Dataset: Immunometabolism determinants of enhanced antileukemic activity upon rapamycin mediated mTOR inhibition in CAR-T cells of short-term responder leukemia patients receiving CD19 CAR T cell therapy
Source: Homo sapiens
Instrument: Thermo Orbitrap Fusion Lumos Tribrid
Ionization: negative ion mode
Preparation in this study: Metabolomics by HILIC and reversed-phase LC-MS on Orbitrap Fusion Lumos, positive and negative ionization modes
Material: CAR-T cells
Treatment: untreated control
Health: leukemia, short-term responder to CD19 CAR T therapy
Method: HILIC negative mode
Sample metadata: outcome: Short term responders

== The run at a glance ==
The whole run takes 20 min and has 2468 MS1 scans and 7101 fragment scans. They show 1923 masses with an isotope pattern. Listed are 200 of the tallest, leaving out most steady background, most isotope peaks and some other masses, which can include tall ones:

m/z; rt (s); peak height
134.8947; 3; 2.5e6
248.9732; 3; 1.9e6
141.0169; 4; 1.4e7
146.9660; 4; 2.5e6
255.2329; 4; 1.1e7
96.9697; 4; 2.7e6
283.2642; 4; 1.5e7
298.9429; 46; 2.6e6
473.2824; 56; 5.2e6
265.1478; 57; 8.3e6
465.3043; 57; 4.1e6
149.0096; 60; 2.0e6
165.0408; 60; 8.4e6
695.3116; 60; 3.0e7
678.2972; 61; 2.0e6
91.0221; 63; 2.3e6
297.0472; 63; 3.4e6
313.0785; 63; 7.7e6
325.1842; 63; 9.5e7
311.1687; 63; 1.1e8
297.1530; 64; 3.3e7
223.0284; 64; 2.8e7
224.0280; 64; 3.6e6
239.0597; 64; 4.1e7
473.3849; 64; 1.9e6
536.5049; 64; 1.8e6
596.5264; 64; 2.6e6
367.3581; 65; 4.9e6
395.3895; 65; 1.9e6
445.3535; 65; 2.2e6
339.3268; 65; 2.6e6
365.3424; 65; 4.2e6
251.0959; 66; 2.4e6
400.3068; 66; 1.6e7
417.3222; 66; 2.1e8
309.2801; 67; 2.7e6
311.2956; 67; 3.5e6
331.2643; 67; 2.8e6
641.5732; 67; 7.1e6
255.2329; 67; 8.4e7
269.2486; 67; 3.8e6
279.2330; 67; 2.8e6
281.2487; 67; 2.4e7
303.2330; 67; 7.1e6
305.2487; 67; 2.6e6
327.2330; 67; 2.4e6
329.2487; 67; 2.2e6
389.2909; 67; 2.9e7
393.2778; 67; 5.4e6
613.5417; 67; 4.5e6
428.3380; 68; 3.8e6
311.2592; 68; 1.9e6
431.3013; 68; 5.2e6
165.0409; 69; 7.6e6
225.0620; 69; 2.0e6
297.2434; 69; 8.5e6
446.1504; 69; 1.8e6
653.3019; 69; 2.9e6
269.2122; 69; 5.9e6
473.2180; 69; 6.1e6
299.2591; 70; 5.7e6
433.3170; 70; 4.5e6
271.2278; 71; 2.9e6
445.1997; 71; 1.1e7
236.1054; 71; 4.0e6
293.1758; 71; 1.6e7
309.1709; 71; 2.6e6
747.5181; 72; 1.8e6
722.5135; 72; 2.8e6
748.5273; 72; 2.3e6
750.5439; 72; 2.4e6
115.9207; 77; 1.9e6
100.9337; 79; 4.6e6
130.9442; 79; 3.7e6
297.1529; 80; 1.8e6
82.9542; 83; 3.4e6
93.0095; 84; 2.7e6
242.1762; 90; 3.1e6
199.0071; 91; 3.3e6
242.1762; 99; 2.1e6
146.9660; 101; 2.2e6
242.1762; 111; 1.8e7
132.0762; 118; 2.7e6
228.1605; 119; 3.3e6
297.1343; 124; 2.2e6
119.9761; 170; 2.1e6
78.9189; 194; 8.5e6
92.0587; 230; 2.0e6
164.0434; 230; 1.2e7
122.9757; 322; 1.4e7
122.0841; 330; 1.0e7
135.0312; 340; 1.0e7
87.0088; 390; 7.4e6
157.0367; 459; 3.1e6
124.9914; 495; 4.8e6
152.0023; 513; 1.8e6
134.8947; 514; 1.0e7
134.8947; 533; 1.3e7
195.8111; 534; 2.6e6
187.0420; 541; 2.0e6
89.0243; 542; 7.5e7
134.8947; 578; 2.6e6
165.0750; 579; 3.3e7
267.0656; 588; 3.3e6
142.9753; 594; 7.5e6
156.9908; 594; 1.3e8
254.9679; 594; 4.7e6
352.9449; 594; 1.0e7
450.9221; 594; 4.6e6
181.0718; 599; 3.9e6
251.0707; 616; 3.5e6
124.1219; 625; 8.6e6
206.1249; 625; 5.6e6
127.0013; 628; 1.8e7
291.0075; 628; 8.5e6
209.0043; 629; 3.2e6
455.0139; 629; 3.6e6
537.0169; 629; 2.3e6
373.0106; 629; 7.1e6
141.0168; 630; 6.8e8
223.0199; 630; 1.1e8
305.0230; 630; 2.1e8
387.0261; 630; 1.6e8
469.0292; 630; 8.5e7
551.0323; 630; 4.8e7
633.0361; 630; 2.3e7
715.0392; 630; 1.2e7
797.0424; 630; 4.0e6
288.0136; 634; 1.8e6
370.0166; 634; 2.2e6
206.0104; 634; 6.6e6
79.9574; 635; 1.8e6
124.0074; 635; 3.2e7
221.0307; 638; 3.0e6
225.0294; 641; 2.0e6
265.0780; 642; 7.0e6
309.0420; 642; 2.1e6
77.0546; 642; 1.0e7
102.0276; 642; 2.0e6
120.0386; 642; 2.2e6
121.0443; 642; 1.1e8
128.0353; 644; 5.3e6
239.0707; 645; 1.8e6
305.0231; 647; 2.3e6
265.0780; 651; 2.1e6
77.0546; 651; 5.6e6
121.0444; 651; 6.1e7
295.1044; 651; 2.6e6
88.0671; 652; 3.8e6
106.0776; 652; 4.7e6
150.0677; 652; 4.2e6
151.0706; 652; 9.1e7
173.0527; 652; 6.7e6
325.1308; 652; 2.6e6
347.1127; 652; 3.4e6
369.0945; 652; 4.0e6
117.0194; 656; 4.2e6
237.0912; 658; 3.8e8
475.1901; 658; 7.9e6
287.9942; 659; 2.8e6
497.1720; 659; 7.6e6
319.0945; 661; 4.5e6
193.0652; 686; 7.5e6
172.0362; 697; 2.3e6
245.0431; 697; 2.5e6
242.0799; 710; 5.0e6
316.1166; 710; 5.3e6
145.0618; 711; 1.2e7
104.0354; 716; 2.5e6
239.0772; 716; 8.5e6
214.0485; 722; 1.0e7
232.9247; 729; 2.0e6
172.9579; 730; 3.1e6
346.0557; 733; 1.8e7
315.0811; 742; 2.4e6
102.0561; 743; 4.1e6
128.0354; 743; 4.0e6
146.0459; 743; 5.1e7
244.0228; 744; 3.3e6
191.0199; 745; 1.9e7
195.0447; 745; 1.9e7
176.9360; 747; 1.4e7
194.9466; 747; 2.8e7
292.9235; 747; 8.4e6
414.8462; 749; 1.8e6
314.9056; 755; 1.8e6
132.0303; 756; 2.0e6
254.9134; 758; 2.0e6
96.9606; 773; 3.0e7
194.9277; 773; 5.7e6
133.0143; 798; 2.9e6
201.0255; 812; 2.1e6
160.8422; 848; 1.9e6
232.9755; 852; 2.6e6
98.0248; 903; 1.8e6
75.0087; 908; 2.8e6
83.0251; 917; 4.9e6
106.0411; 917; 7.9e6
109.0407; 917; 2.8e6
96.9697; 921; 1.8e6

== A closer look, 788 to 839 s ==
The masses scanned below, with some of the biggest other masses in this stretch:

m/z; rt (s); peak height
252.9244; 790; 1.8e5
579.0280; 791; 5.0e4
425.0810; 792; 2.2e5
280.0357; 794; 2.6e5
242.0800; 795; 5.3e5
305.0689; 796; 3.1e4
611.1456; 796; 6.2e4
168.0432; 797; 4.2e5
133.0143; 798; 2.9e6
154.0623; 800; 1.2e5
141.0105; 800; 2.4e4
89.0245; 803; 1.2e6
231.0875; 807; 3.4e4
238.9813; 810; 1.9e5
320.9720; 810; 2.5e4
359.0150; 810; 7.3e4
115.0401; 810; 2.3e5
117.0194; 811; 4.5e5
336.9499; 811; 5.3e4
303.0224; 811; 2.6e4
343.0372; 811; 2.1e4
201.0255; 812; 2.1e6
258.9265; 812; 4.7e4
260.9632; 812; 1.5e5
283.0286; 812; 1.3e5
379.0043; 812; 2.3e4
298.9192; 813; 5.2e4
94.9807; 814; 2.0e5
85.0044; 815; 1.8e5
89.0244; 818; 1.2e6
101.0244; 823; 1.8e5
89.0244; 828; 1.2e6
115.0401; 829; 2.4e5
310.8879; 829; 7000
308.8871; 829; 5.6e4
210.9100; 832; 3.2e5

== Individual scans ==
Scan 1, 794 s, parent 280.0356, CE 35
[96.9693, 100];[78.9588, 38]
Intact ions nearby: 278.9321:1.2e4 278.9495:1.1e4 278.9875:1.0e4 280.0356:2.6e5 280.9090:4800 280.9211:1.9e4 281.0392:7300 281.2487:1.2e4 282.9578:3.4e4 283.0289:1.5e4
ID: Ranked ion formulas (unconfirmed): C5H16NO8P2-, score 0.83.

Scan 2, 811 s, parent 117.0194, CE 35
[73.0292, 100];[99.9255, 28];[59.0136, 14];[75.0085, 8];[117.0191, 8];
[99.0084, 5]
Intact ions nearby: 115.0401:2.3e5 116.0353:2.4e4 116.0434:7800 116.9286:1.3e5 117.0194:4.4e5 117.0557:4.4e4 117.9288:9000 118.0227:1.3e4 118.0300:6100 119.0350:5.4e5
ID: Composition C4H5O4-; not identified further. (p = 1.00)

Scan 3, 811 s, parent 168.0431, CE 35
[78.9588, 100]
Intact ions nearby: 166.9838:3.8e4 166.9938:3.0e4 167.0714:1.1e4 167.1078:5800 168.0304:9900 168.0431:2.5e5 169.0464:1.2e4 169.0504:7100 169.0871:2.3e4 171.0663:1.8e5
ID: Ion C4H11NO4P-, likely [M-H]- of C4H12NO4P; structure open. (p = 0.98).
Ranked candidates for C4H12NO4P [M-H]-:
Demanyl phosphate, CN(C)CCOP(=O)(O)O 0.37
(2-amino-2-methylpropyl) dihydrogen phosphate, CC(C)(N)COP(=O)(O)O 0.05
2-aminoethyl ethyl hydrogen phosphate, CCOP(=O)(O)OCCN (in silico) 0.03
none of these 0.55

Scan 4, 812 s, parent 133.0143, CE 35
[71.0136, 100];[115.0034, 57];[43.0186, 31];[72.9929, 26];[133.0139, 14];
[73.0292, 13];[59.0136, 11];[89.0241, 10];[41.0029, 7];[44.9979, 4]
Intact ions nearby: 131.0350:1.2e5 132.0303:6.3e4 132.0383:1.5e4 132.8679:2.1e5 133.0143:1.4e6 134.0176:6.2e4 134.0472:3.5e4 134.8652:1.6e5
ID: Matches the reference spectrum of Malic acid. Formula C4H6O5, ion [M-H]-, structure C(O)(CC(=O)O)C(=O)O.

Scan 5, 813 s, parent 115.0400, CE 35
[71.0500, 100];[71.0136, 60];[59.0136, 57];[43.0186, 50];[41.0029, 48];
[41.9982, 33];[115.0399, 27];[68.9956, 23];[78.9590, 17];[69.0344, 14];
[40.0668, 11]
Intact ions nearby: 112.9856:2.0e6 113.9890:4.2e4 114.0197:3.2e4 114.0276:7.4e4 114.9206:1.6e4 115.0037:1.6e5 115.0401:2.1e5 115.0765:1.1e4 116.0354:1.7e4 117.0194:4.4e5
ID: Composition C5H7O3-; not identified further. (p = 1.00)

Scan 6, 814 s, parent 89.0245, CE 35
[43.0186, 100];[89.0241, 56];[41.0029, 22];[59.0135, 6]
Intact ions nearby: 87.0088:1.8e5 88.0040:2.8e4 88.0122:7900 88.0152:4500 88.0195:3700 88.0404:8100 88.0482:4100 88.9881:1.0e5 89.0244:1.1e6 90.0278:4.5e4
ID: Composition C3H5O3-; not identified further. (p = 1.00)

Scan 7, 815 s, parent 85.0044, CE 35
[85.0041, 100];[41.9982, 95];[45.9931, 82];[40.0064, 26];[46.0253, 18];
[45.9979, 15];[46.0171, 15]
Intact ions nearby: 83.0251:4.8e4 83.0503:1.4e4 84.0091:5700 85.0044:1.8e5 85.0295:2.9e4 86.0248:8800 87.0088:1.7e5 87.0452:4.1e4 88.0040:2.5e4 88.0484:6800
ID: Composition C2HN2O2-; not identified further. (p = 0.92)

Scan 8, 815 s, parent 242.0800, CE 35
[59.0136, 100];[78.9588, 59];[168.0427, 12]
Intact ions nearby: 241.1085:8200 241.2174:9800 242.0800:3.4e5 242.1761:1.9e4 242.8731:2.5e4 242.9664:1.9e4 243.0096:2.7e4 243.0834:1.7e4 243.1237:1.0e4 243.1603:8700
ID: Composition C7H17NO6P-; not identified further. (p = 0.95)

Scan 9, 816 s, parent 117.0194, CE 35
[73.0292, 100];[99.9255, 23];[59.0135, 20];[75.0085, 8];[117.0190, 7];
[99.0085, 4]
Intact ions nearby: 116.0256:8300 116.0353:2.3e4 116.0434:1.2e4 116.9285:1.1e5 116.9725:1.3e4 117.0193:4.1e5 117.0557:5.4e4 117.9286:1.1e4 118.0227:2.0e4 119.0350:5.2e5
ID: Composition C4H5O4-; not identified further. (p = 1.00)

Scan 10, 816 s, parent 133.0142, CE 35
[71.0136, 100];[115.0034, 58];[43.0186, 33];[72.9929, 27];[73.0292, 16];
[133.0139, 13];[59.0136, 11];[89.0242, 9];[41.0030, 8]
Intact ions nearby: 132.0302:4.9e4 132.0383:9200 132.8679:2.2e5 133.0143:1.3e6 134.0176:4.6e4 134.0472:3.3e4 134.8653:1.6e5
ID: Level 2: Malic acid | C4H6O5 | [M-H]- | O=C(O)CC(O)C(=O)O

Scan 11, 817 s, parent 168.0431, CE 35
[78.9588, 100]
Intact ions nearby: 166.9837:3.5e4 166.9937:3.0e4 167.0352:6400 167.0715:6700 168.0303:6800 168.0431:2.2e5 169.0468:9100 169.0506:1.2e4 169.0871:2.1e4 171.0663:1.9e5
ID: Appears at about the same time as scan 8, which has this ion among its fragments, so it may be a piece broken off in the ion source. Going by this scan only: Ion C4H11NO4P-, likely [M-H]- of C4H12NO4P; structure open. (p = 0.96).
Ranked candidates for C4H12NO4P [M-H]-:
Demanyl phosphate, CN(C)CCOP(=O)(O)O 0.37
(2-amino-2-methylpropyl) dihydrogen phosphate, CC(C)(N)COP(=O)(O)O 0.05
2-aminoethyl ethyl hydrogen phosphate, CCOP(=O)(O)OCCN (in silico) 0.03
none of these 0.55

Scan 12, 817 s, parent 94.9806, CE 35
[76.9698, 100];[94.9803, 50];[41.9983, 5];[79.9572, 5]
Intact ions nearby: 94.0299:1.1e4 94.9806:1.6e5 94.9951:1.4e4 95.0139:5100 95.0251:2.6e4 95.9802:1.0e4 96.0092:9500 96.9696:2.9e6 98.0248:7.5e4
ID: Likely inorganic or metal-containing ion. (p = 0.80)

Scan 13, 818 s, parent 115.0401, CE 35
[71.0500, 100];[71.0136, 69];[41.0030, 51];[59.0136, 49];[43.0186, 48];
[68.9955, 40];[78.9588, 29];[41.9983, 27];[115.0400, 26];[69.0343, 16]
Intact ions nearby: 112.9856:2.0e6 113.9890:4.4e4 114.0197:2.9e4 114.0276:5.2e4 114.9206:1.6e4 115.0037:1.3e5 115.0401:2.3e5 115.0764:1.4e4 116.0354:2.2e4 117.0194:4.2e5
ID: Composition C5H7O3-; not identified further. (p = 1.00)

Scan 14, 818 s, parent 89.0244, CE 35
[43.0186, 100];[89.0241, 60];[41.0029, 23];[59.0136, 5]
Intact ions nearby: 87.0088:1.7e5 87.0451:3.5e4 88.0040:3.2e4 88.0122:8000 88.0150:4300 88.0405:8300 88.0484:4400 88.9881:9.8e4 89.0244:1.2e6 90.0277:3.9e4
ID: Composition C3H5O3-; not identified further. (p = 1.00)

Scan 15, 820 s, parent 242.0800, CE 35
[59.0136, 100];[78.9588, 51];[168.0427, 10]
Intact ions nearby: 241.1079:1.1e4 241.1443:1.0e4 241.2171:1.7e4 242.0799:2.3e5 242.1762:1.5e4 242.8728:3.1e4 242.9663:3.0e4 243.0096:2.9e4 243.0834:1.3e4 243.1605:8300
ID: Composition C7H17NO6P-; not identified further. (p = 0.95)

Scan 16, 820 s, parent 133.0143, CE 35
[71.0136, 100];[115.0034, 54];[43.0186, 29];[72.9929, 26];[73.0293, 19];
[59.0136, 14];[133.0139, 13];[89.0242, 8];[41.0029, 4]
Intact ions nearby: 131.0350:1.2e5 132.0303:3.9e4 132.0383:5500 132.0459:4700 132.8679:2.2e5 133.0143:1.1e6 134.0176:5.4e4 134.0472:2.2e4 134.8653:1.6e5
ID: Neutral formula C4H6O5 ([M-H]-); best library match Malic acid, SMILES OC(=O)CC(O)C(=O)O.

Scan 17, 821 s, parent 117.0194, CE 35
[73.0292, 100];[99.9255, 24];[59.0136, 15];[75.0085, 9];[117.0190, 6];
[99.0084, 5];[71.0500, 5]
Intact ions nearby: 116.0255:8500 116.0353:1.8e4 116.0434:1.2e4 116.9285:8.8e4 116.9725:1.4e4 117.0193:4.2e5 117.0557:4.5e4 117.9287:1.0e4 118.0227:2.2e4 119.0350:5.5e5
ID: Composition C4H5O4-; not identified further. (p = 1.00)

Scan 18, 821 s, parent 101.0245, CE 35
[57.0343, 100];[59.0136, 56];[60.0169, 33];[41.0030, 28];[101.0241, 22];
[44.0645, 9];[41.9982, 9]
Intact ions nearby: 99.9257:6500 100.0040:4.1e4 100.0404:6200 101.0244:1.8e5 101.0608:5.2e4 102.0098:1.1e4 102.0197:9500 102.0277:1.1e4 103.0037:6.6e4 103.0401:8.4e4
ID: Composition C4H5O3-; not identified further. (p = 1.00)

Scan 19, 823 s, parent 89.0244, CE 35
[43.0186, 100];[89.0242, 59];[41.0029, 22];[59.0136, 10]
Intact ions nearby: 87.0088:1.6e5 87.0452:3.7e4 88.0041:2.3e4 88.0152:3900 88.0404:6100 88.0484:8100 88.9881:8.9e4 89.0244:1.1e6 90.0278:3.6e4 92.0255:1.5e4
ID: Composition C3H5O3-; not identified further. (p = 1.00)

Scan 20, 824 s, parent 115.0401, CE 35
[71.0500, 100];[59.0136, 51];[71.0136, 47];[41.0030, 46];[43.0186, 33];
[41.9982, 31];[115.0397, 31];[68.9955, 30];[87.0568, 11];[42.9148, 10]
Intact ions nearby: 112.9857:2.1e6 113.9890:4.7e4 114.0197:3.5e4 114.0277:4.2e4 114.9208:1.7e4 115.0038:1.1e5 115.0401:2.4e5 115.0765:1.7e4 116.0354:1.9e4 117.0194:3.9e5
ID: Composition C5H7O3-; not identified further. (p = 1.00)

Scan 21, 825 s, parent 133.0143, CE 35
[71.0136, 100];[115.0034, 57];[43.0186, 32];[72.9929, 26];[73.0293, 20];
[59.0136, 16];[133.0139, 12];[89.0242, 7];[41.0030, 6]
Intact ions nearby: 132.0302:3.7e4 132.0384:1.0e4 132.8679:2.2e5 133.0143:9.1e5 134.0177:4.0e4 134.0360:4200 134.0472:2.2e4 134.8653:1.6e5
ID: Putatively Malic acid (C4H6O5, [M-H]-): O=C(O)CC(O)C(=O)O

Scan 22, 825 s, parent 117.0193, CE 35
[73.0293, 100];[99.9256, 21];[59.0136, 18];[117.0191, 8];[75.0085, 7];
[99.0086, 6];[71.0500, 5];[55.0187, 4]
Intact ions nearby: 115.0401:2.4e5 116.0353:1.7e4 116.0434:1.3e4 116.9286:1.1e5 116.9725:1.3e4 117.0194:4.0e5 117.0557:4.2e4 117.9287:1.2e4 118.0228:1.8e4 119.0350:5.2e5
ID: Composition C4H5O4-; not identified further. (p = 1.00)

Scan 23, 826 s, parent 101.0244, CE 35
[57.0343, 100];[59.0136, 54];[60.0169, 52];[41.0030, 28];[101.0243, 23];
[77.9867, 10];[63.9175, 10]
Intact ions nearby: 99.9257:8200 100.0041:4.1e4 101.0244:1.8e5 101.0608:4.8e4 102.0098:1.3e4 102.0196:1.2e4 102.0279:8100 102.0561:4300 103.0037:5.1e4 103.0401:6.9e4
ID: Composition C4H5O3-; not identified further. (p = 1.00)

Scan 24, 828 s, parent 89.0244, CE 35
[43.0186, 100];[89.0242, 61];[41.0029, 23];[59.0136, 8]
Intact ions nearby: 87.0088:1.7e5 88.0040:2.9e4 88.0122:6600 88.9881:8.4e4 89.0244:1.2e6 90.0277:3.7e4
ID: Composition C3H5O3-; not identified further. (p = 1.00)

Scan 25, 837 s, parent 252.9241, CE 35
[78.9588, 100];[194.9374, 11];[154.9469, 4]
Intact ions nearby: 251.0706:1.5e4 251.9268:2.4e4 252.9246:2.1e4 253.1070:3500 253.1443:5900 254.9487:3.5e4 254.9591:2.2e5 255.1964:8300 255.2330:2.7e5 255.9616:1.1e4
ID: Likely inorganic or metal-containing ion. (p = 0.80)

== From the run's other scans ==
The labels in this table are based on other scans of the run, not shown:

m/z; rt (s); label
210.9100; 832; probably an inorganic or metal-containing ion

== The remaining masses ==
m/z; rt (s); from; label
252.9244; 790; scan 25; probably an inorganic or metal-containing ion
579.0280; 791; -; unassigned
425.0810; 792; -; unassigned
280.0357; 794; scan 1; unassigned
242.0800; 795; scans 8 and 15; C7H17NO6P-
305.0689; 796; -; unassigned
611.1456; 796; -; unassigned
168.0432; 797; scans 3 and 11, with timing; C4H11NO4P-, probably an in-source fragment of the molecule that gives 242.0800 (C7H17NO6P-)
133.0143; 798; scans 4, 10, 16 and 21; putatively Malic acid, C4H6O5 [M-H]-
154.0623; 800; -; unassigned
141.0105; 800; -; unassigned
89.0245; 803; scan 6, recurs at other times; C3H5O3- (perhaps background, or a peak's tail)
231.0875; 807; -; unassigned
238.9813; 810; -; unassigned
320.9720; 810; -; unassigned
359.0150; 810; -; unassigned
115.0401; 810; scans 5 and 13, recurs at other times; C5H7O3- (perhaps background, or a peak's tail)
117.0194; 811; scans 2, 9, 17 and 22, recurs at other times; C4H5O4- (perhaps background, or a peak's tail)
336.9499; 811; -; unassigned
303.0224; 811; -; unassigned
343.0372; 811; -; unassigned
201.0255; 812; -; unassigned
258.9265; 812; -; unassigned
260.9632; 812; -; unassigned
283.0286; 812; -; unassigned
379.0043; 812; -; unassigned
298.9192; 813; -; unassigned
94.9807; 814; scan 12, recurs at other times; probably an inorganic or metal-containing ion (perhaps background, or a peak's tail)
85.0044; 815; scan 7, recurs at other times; C2HN2O2- (perhaps background, or a peak's tail)
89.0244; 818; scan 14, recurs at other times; C3H5O3- (perhaps background, or a peak's tail)
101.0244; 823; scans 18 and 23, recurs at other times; C4H5O3- (perhaps background, or a peak's tail)
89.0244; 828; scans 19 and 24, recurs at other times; C3H5O3- (perhaps background, or a peak's tail)
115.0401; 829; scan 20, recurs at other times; C5H7O3- (perhaps background, or a peak's tail)
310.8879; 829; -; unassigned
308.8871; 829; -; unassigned